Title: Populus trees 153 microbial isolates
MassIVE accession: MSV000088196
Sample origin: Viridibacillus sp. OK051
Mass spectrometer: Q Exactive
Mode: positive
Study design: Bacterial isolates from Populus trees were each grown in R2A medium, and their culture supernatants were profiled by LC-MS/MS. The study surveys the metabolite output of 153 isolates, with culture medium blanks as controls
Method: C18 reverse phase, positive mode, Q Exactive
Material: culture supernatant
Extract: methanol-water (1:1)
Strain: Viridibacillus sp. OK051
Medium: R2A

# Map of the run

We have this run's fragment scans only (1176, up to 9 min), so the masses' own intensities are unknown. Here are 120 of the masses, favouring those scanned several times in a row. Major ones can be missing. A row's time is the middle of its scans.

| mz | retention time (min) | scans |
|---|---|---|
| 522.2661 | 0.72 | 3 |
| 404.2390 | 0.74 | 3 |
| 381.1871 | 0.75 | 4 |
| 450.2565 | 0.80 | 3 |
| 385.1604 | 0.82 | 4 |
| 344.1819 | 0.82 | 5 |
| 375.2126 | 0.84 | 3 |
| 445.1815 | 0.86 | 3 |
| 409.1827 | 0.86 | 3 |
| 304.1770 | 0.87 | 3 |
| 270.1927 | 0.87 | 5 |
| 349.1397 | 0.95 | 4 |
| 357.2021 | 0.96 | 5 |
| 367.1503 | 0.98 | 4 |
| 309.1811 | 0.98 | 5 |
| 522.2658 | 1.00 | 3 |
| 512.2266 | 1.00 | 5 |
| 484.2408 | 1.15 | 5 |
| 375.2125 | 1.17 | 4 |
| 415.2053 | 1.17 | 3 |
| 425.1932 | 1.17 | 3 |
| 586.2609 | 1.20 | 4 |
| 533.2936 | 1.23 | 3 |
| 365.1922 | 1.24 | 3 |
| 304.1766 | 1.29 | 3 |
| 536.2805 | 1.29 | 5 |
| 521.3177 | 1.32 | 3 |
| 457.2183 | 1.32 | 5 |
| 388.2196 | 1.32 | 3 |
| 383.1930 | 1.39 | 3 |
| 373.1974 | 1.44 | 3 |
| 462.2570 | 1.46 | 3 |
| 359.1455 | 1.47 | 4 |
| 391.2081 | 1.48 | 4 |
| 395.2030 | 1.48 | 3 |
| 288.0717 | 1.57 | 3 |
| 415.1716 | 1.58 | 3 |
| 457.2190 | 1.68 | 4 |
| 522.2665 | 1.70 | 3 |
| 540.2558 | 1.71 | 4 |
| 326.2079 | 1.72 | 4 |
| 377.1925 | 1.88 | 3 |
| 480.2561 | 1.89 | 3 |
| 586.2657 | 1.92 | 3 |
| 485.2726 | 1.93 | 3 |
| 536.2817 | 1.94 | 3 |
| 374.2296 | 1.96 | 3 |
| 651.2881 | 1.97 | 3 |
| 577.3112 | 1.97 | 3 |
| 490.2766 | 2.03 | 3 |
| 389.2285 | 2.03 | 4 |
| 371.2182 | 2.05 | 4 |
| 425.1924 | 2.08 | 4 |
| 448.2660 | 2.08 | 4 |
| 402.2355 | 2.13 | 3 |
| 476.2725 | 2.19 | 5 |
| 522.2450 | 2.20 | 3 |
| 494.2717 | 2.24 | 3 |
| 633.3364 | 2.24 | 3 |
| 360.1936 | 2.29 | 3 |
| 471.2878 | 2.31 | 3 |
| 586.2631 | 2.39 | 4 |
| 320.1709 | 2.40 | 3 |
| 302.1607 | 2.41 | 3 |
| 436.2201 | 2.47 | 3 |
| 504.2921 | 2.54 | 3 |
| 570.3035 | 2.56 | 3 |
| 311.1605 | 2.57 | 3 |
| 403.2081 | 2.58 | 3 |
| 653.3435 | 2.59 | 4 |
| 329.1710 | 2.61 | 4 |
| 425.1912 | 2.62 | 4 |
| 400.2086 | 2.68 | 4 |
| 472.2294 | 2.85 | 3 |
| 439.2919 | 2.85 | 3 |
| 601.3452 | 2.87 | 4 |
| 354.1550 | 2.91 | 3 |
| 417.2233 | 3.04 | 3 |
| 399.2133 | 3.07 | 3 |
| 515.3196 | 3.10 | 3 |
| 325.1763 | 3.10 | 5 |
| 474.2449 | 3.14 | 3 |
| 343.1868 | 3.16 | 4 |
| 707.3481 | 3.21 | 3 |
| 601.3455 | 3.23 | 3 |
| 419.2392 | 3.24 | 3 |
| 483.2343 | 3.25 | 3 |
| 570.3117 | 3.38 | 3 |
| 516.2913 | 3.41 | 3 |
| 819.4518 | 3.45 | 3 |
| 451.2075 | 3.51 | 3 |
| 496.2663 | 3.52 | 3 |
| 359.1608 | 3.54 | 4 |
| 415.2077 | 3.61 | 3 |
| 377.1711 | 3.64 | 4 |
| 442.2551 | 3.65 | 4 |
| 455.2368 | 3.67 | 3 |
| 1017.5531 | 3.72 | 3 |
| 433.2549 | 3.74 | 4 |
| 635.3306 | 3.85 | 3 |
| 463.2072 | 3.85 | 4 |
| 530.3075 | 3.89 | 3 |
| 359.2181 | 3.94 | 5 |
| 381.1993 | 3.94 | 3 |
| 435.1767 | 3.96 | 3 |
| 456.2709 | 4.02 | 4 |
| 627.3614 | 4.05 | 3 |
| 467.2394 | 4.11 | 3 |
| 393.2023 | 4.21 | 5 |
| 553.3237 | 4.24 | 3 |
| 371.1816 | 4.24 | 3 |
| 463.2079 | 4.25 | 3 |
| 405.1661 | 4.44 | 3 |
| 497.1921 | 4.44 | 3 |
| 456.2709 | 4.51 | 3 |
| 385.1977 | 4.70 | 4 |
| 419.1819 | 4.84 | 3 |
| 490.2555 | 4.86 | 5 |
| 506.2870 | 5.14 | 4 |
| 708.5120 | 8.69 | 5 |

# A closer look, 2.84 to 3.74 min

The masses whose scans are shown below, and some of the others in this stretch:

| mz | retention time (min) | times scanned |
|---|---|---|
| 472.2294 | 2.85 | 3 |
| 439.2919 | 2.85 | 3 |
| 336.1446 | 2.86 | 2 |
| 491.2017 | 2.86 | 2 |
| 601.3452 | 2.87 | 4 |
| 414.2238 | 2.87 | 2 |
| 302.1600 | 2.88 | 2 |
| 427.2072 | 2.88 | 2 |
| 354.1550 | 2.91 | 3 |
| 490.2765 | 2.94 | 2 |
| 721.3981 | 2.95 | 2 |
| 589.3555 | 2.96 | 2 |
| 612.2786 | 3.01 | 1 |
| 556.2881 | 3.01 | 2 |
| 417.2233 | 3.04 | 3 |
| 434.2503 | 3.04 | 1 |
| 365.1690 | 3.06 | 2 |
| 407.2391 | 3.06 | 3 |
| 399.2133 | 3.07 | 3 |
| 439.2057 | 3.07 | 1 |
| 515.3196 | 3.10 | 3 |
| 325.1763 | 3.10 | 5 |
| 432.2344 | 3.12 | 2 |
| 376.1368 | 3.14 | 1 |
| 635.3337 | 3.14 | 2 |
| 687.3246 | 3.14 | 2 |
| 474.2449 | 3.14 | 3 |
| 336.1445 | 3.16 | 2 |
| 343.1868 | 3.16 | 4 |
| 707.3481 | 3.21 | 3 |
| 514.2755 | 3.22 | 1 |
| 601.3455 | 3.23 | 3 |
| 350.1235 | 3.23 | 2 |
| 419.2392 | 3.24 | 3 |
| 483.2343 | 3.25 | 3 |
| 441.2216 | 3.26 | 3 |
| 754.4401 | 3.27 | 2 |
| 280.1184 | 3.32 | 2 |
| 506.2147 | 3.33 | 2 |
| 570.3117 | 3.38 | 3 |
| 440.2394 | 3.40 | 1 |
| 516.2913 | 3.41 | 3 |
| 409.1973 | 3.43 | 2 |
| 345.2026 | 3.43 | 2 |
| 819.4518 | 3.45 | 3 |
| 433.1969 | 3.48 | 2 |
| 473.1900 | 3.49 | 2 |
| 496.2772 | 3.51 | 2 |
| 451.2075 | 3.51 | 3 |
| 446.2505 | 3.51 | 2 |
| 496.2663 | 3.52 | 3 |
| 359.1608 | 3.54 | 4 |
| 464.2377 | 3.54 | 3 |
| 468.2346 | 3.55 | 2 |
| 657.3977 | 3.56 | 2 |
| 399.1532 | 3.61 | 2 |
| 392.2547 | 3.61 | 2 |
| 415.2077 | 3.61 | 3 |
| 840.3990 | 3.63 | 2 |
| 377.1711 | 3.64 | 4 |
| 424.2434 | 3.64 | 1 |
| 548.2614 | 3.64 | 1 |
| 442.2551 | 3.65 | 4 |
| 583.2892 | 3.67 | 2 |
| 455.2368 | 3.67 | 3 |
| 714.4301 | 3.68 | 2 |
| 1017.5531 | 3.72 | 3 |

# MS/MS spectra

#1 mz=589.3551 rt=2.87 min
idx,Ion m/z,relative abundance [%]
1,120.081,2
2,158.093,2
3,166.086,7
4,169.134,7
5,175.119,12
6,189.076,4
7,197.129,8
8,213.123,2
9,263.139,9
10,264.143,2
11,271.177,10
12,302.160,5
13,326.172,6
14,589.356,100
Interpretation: Low-mass fragments fit 169.134 C9H17N2O+, 158.093 C6H12N3O2+. Formula candidates: C26H49N6O9+, score 0.37.

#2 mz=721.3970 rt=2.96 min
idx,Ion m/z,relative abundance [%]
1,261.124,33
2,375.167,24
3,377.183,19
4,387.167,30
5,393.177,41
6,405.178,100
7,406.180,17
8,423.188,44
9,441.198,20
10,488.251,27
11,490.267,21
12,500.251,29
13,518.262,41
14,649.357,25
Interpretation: Not annotated.

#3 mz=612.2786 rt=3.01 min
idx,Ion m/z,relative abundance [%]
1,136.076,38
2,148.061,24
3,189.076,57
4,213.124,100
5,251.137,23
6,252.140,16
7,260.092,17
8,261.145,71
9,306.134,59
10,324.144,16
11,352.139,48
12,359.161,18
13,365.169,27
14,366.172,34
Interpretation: Low-mass fragments fit 148.061 C5H10NO4+, 136.076 C8H10NO+. Possible markers: 136.076 (tyrosine immonium).

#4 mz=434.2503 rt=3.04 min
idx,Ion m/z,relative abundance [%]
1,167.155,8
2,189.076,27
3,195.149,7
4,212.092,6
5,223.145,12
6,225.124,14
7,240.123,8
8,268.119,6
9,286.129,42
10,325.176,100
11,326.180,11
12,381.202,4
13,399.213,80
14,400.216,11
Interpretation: The ion is C19H36N3O8+. Another ion of the same compound would help confirm this. Confidence 0.94.
Peak assignments:
  167.155 C10H19N2+
  189.076 C8H13O5+
  195.149 C11H19N2O+
  212.092 C10H14NO4+
  223.145 C12H19N2O2+
  225.124 C11H17N2O3+
  240.123 C12H18NO4+
  286.129 C13H20NO6+
  325.176 C16H25N2O5+
  381.202 C19H29N2O6+ loss of 2 H2O + NH3
  399.213 C19H31N2O7+ loss of H2O + NH3

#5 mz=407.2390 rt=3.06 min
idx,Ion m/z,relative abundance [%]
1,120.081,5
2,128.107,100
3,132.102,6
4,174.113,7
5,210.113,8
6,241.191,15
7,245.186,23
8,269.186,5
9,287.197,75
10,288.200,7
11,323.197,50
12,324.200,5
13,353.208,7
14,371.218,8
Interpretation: C18H35N2O8+; most likely C18H34N2O8 as [M+H]+. No structure assigned. Confidence 0.88.
Peak assignments:
  128.107 C7H14NO+
  132.102 C6H14NO2+
  174.113 C8H16NO3+
  210.113 C11H16NO3+
  241.191 C13H25N2O2+
  245.186 C12H25N2O3+
  269.186 C14H25N2O3+
  287.197 C14H27N2O4+
  323.197 C17H27N2O4+
  353.208 C18H29N2O5+ loss of 3 H2O
  371.218 C18H31N2O6+ loss of 2 H2O

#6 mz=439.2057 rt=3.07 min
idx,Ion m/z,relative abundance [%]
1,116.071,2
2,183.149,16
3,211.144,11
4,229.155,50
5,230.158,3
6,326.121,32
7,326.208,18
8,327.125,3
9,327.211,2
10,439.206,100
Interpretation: C19H32N2NaO8+; most likely C19H32N2O8 as [M+Na]+. No structure assigned. Confidence 0.92. Class: Carboxylic acids and derivatives. Another ion of the same compound would help confirm this.
Peak assignments:
  183.149 C10H19N2O+
  211.144 C11H19N2O2+
  229.155 C11H21N2O3+
  326.121 C13H21NNaO7+
  439.206 C19H32N2NaO8+ (precursor)

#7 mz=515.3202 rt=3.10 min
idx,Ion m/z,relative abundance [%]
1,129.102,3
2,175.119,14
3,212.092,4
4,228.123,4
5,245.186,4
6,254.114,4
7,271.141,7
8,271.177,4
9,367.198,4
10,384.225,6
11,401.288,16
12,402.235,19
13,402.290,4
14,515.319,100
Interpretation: C23H43N6O7+; most likely C23H42N6O7 as [M+H]+. No structure assigned. A better scan would help confirm this. Confidence 0.74.
Peak assignments:
  129.102 C6H13N2O+
  175.119 C6H15N4O2+
  212.092 C10H14NO4+
  228.123 C11H18NO4+
  245.186 C12H25N2O3+
  254.114 C11H16N3O4+
  271.141 C11H19N4O4+
  271.177 C12H23N4O3+
  367.198 C17H27N4O5+
  384.225 C17H30N5O5+
  401.288 C18H37N6O4+
  402.235 C17H32N5O6+
  515.319 C23H43N6O7+ (precursor)

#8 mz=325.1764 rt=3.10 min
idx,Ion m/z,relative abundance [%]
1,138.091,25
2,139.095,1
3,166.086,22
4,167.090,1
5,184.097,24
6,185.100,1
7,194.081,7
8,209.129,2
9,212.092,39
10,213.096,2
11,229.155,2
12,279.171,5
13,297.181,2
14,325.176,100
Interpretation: Ion formula probably C16H25N2O5+. Confidence 0.76.
Peak assignments:
  138.091 C8H12NO+
  166.086 C9H12NO2+
  184.097 C9H14NO3+
  194.081 C10H12NO3+
  209.129 C11H17N2O2+
  212.092 C10H14NO4+
  229.155 C11H21N2O3+ loss of C5H4O2
  279.171 C15H23N2O3+ loss of CH2O2
  297.181 C15H25N2O4+ loss of CO
  325.176 C16H25N2O5+ (precursor)

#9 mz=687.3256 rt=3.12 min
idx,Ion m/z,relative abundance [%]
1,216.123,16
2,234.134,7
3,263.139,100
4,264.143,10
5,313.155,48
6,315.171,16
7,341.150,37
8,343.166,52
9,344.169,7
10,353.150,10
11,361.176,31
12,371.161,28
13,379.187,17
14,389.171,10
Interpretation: C34H47N4O11+; most likely C34H46N4O11 as [M+H]+. No structure assigned. Confidence 0.87. Class: Carboxylic acids and derivatives.
Peak assignments:
  216.123 C10H18NO4+
  234.134 C10H20NO5+
  263.139 C14H19N2O3+
  313.155 C18H21N2O3+
  315.171 C18H23N2O3+
  341.150 C19H21N2O4+
  343.166 C19H23N2O4+
  353.150 C20H21N2O4+
  361.176 C19H25N2O5+
  371.161 C20H23N2O5+
  379.187 C19H27N2O6+
  389.171 C20H25N2O6+

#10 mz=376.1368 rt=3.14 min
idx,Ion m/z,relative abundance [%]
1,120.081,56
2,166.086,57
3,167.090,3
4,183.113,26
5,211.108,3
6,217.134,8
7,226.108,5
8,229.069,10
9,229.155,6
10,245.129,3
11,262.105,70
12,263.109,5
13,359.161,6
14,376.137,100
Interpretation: C17H23NNaO7+; most likely C17H23NO7 as [M+Na]+. No structure assigned. Confidence 0.93. Class: Carboxylic acids and derivatives. Another ion of the same compound would help confirm this.
Peak assignments:
  166.086 C9H12NO2+
  226.108 C11H16NO4+
  229.069 C8H14NaO6+
  262.105 C12H17NNaO4+
  376.137 C17H23NNaO7+ (precursor)

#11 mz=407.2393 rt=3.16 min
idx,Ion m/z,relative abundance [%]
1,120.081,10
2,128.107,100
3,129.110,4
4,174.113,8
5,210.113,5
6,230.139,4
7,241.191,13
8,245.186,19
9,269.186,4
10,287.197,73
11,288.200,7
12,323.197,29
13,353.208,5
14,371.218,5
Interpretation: C18H35N2O8+; most likely C18H34N2O8 as [M+H]+. No structure assigned. Confidence 0.88.
Peak assignments:
  128.107 C7H14NO+
  174.113 C8H16NO3+
  210.113 C11H16NO3+
  230.139 C11H20NO4+
  241.191 C13H25N2O2+
  245.186 C12H25N2O3+
  269.186 C14H25N2O3+
  287.197 C14H27N2O4+
  323.197 C17H27N2O4+
  353.208 C18H29N2O5+ loss of 3 H2O
  371.218 C18H31N2O6+ loss of 2 H2O

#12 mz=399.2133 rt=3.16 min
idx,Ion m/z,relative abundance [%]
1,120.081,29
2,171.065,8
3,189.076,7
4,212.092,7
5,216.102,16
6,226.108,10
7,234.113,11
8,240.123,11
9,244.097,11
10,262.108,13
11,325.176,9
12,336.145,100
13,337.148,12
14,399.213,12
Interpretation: Ion formula probably C19H31N2O7+. Confidence 0.55.
Peak assignments:
  171.065 C8H11O4+
  189.076 C8H13O5+
  212.092 C10H14NO4+
  216.102 C13H14NO2+
  226.108 C11H16NO4+
  234.113 C13H16NO3+
  240.123 C12H18NO4+
  325.176 C16H25N2O5+ loss of C3H6O2
  336.145 C17H22NO6+
  399.213 C19H31N2O7+ (precursor)

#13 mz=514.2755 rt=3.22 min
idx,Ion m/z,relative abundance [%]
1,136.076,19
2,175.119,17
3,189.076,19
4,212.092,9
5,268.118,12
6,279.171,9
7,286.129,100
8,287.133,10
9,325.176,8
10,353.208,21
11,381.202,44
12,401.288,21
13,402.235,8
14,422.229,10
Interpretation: Low-mass fragments fit 136.076 C8H10NO+. Possible markers: 136.076 (tyrosine immonium). Formula candidates: C24H40N3O9+, score 0.32.

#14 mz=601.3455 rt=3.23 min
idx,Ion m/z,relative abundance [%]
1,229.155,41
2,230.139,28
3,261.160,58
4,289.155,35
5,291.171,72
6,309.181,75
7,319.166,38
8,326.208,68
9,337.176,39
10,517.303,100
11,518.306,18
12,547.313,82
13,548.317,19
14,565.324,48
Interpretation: C28H49N4O10+; most likely C28H48N4O10 as [M+H]+. No structure assigned. Confidence 0.72.
Peak assignments:
  229.155 C11H21N2O3+
  230.139 C11H20NO4+
  261.160 C15H21N2O2+
  289.155 C16H21N2O3+
  291.171 C16H23N2O3+
  309.181 C16H25N2O4+
  319.166 C17H23N2O4+
  326.208 C16H28N3O4+
  337.176 C17H25N2O5+
  547.313 C28H43N4O7+ loss of 3 H2O
  565.324 C28H45N4O8+ loss of 2 H2O

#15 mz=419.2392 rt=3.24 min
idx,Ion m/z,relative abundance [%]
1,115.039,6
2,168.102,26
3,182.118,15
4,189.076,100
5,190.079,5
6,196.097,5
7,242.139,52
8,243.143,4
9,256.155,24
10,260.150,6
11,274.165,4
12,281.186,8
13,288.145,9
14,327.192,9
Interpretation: Ion formula probably C19H35N2O8+. Confidence 0.65.
Peak assignments:
  115.039 C5H7O3+
  168.102 C9H14NO2+
  182.118 C10H16NO2+
  189.076 C8H13O5+
  196.097 C10H14NO3+
  242.139 C12H20NO4+
  256.155 C13H22NO4+
  260.150 C12H22NO5+
  274.165 C13H24NO5+
  281.186 C15H25N2O3+
  288.145 C13H22NO6+
  327.192 C16H27N2O5+ loss of C3H8O3

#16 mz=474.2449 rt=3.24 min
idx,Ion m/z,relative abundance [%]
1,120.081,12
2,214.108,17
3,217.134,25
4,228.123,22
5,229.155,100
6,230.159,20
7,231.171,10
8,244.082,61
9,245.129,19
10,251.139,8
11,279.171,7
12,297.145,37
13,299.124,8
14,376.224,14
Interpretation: Ion formula probably C21H36N3O9+. Confidence 0.64.
Peak assignments:
  214.108 C10H16NO4+
  217.134 C13H17N2O+
  228.123 C11H18NO4+
  229.155 C11H21N2O3+
  231.171 C11H23N2O3+
  244.082 C10H14NO6+
  245.129 C14H17N2O2+
  251.139 C13H19N2O3+
  279.171 C15H23N2O3+
  297.145 C14H21N2O5+
  299.124 C13H19N2O6+
  376.224 C20H30N3O4+

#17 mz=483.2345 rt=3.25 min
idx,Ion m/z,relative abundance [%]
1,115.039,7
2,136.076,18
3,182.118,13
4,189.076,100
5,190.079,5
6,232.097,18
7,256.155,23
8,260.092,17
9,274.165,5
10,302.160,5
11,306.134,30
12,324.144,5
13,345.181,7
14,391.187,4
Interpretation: C23H35N2O9+; most likely C23H34N2O9 as [M+H]+. No structure assigned. Confidence 0.85.
Peak assignments:
  115.039 C5H7O3+
  136.076 C8H10NO+
  182.118 C10H16NO2+
  189.076 C8H13O5+
  232.097 C13H14NO3+
  256.155 C13H22NO4+
  260.092 C14H14NO4+
  274.165 C13H24NO5+
  302.160 C14H24NO6+
  306.134 C16H20NO5+
  324.144 C16H22NO6+
  345.181 C19H25N2O4+
  391.187 C20H27N2O6+ loss of C3H8O3

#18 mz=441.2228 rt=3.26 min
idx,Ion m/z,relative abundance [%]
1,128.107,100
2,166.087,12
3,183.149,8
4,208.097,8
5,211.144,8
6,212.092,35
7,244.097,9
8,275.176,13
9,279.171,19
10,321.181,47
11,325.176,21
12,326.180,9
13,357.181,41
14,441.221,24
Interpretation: C21H33N2O8+; most likely C21H32N2O8 as [M+H]+. No structure assigned. Confidence 0.80. Class: Carboxylic acids and derivatives. A better scan would help confirm this.
Peak assignments:
  128.107 C7H14NO+
  166.087 C9H12NO2+
  183.149 C10H19N2O+
  208.097 C11H14NO3+
  211.144 C11H19N2O2+
  212.092 C10H14NO4+
  275.176 C16H23N2O2+
  279.171 C15H23N2O3+
  321.181 C17H25N2O4+
  325.176 C16H25N2O5+
  357.181 C20H25N2O4+
  441.221 C21H33N2O8+ (precursor)

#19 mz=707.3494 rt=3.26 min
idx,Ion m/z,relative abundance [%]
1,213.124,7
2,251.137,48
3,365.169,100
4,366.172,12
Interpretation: Ion formula probably C32H52N4NaO12+. Confidence 0.87.
Peak assignments:
  213.124 C10H17N2O3+
  251.137 C11H20N2NaO3+
  365.169 C16H26N2NaO6+

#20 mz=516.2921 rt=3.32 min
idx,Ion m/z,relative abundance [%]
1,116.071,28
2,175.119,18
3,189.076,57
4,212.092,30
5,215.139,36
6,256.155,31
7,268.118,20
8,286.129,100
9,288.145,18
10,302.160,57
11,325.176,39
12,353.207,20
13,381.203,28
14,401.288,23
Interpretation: C24H42N3O9+; most likely C24H41N3O9 as [M+H]+. No structure assigned. A better scan would help confirm this. Confidence 0.72.
Peak assignments:
  116.071 C5H10NO2+
  189.076 C8H13O5+
  212.092 C10H14NO4+
  215.139 C10H19N2O3+
  256.155 C13H22NO4+
  268.118 C13H18NO5+
  286.129 C13H20NO6+
  288.145 C13H22NO6+
  302.160 C14H24NO6+
  325.176 C16H25N2O5+
  353.207 C18H29N2O5+
  381.203 C19H29N2O6+

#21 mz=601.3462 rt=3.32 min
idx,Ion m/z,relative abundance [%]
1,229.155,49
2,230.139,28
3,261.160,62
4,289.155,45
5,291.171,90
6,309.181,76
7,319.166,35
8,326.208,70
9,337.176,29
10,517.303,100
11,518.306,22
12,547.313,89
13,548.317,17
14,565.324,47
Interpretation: C28H49N4O10+; most likely C28H48N4O10 as [M+H]+. No structure assigned. Confidence 0.72.
Peak assignments:
  229.155 C11H21N2O3+
  230.139 C11H20NO4+
  261.160 C15H21N2O2+
  289.155 C16H21N2O3+
  291.171 C16H23N2O3+
  309.181 C16H25N2O4+
  319.166 C17H23N2O4+
  326.208 C16H28N3O4+
  337.176 C17H25N2O5+
  547.313 C28H43N4O7+ loss of 3 H2O
  565.324 C28H45N4O8+ loss of 2 H2O

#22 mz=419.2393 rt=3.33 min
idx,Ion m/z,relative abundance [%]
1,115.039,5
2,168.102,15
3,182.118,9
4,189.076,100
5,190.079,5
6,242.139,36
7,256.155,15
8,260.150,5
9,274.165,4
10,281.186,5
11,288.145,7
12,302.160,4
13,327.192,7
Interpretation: Ion formula probably C19H35N2O8+. Confidence 0.65.
Peak assignments:
  115.039 C5H7O3+
  168.102 C9H14NO2+
  182.118 C10H16NO2+
  189.076 C8H13O5+
  242.139 C12H20NO4+
  256.155 C13H22NO4+
  260.150 C12H22NO5+
  281.186 C15H25N2O3+
  288.145 C13H22NO6+
  302.160 C14H24NO6+
  327.192 C16H27N2O5+ loss of C3H8O3

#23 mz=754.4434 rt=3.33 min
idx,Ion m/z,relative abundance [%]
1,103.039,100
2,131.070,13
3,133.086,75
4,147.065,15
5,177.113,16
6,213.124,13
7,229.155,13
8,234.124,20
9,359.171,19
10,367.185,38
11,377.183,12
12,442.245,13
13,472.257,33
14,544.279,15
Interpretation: Ion formula probably C32H68NO18+. A better scan would help confirm this. Confidence 0.86.
Peak assignments:
  103.039 C4H7O3+
  131.070 C6H11O3+
  133.086 C6H13O3+
  147.065 C6H11O4+
  177.113 C8H17O4+
  359.171 C17H27O8+
  377.183 C20H27NO6+•

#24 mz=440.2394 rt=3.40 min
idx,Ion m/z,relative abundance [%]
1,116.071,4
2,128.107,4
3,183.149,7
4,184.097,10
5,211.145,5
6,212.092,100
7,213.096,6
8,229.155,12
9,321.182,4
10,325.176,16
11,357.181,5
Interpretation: C21H34N3O7+; most likely C21H33N3O7 as [M+H]+. No structure assigned. Confidence 0.97.
Peak assignments:
  116.071 C5H10NO2+
  183.149 C10H19N2O+
  184.097 C9H14NO3+
  211.145 C11H19N2O2+
  212.092 C10H14NO4+
  229.155 C11H21N2O3+
  325.176 C16H25N2O5+
  357.181 C20H25N2O4+

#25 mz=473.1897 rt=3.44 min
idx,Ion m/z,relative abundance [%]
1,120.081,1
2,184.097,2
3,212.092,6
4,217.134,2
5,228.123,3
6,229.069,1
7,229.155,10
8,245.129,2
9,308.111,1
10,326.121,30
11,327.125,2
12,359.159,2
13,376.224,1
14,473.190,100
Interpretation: C22H30N2NaO8+; most likely C22H30N2O8 as [M+Na]+. No structure assigned. Confidence 0.91. Class: Carboxylic acids and derivatives. Another ion of the same compound would help confirm this.
Peak assignments:
  184.097 C9H14NO3+
  212.092 C10H14NO4+
  217.134 C13H17N2O+
  228.123 C11H18NO4+
  229.155 C11H21N2O3+
  245.129 C14H17N2O2+
  308.111 C13H19NNaO6+
  326.121 C13H21NNaO7+
  359.159 C17H24N2NaO5+
  473.190 C22H30N2NaO8+ (precursor)

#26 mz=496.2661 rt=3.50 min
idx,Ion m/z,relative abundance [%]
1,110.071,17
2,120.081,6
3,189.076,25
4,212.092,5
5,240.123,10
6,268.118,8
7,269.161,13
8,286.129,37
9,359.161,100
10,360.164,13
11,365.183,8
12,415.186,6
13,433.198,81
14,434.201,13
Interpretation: Low-mass fragments fit 110.071 C5H8N3+. Possible markers: 110.071 (histidine immonium).

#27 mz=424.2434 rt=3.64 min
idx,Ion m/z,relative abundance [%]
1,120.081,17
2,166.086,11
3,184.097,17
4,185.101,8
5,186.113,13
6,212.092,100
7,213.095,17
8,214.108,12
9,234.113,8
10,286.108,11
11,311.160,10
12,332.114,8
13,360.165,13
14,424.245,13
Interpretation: Ion formula probably C21H34N3O6+. Confidence 0.68.
Peak assignments:
  166.086 C9H12NO2+
  184.097 C9H14NO3+
  186.113 C9H16NO3+
  212.092 C10H14NO4+
  214.108 C10H16NO4+
  234.113 C13H16NO3+
  311.160 C15H23N2O5+
  424.245 C21H34N3O6+ (precursor)

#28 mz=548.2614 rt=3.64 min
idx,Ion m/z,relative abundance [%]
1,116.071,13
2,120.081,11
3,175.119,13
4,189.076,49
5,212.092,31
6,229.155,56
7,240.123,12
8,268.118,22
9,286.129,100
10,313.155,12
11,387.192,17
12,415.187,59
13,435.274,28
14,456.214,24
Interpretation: C27H38N3O9+; most likely C27H37N3O9 as [M+H]+. No structure assigned. Confidence 0.95.
Peak assignments:
  116.071 C5H10NO2+
  189.076 C8H13O5+
  212.092 C10H14NO4+
  229.155 C11H21N2O3+
  240.123 C12H18NO4+
  268.118 C13H18NO5+
  286.129 C13H20NO6+
  313.155 C18H21N2O3+
  387.192 C21H27N2O5+
  415.187 C22H27N2O6+
  456.214 C24H30N3O6+ loss of C3H8O3

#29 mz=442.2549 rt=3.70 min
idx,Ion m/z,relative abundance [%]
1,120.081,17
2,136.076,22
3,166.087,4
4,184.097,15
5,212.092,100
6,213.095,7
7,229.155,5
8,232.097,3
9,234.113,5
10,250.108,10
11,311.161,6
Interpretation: C21H36N3O7+; most likely C21H35N3O7 as [M+H]+. No structure assigned. Confidence 0.95. Class: Carboxylic acids and derivatives.
Peak assignments:
  136.076 C8H10NO+
  166.087 C9H12NO2+
  184.097 C9H14NO3+
  212.092 C10H14NO4+
  229.155 C11H21N2O3+
  234.113 C13H16NO3+
  250.108 C13H16NO4+
  311.161 C15H23N2O5+

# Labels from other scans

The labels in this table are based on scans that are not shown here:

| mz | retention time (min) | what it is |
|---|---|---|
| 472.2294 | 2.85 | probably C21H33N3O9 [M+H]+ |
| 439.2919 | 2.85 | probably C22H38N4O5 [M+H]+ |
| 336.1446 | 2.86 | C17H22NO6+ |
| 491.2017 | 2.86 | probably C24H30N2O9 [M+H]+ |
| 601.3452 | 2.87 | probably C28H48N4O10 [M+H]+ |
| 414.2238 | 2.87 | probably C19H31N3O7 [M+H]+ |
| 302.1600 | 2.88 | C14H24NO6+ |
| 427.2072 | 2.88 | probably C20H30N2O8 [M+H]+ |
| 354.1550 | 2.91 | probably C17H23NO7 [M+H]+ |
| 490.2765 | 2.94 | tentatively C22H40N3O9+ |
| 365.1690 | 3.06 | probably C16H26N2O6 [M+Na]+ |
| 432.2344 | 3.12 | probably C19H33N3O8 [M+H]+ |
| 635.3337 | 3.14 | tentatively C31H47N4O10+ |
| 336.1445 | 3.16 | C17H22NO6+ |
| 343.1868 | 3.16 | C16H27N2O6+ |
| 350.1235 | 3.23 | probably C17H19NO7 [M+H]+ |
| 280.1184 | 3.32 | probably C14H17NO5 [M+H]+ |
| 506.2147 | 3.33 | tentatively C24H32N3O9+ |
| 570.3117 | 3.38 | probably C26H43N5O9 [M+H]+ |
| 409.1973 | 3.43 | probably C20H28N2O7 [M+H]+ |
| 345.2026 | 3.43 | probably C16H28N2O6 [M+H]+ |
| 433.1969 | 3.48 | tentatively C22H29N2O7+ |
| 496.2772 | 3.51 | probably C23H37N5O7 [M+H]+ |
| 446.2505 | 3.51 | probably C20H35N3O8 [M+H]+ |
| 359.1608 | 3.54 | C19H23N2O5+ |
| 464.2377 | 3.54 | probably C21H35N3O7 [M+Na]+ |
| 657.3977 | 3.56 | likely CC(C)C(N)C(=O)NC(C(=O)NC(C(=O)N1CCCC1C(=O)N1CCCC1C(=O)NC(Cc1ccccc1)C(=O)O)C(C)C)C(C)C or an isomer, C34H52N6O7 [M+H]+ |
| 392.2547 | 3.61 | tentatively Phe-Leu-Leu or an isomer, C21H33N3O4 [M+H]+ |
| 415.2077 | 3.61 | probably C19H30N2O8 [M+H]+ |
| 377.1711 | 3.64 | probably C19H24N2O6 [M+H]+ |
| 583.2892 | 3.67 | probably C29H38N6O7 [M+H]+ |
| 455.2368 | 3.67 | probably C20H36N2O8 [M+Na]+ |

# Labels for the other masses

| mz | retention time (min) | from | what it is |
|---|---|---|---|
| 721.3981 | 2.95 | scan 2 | not assigned |
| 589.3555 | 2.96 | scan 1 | not assigned |
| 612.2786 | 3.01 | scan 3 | not assigned |
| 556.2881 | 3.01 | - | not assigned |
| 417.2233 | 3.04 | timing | probably [M+H]+ of the molecule that gives 439.2057 (C19H32N2O8) |
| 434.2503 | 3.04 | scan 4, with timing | probably [M+NH4]+ of the molecule that gives 439.2057 (C19H32N2O8) |
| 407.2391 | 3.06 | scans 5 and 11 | probably C18H34N2O8 [M+H]+ |
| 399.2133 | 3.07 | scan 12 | tentatively C19H31N2O7+ |
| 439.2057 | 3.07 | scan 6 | probably C19H32N2O8 [M+Na]+ |
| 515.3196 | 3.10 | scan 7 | probably C23H42N6O7 [M+H]+ |
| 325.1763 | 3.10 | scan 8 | tentatively C16H25N2O5+ |
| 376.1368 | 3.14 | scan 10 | probably C17H23NO7 [M+Na]+ |
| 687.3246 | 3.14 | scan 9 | probably C34H46N4O11 [M+H]+ |
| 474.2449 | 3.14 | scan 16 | tentatively C21H36N3O9+ |
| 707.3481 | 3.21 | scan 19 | tentatively C32H52N4NaO12+ |
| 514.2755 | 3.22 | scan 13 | not assigned |
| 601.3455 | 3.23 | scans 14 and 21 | probably C28H48N4O10 [M+H]+ |
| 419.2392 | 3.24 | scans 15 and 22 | tentatively C19H35N2O8+ |
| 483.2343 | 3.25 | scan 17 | probably C23H34N2O9 [M+H]+ |
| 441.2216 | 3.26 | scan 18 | probably C21H32N2O8 [M+H]+ |
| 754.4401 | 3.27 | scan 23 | tentatively C32H68NO18+ |
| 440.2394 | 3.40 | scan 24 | probably C21H33N3O7 [M+H]+ |
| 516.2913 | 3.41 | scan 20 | probably C24H41N3O9 [M+H]+ |
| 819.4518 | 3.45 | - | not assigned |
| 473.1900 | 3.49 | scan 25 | probably C22H30N2O8 [M+Na]+ |
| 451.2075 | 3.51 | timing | probably [M+H]+ of the molecule that gives 473.1900 (C22H30N2O8) |
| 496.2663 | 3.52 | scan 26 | not assigned |
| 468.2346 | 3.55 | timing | probably [M+NH4]+ of the molecule that gives 473.1900 (C22H30N2O8) |
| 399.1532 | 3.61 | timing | probably [M+Na]+ of the molecule that gives 377.1711 (C19H24N2O6) |
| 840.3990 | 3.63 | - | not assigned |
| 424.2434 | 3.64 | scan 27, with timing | probably [M+H-H2O]+ of the molecule that gives 442.2551 (C21H35N3O7) |
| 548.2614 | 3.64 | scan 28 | probably C27H37N3O9 [M+H]+ |
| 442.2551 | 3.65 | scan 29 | probably C21H35N3O7 [M+H]+ |
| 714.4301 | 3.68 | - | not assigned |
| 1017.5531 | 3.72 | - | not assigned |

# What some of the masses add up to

- At 3.07 min, 3 masses probably come from one molecule, C19H32N2O8: 439.2057 [M+Na]+, 417.2233 [M+H]+ and 434.2503 [M+NH4]+.
- At 3.49 min, 3 masses probably come from one molecule, C22H30N2O8: 473.1900 [M+Na]+, 451.2075 [M+H]+ and 468.2346 [M+NH4]+.
- At 3.64 min, 2 masses probably come from one molecule, C19H24N2O6: 377.1711 [M+H]+ and 399.1532 [M+Na]+.
- At 3.65 min, 2 masses probably come from one molecule, C21H35N3O7: 442.2551 [M+H]+ and 424.2434 [M+H-H2O]+.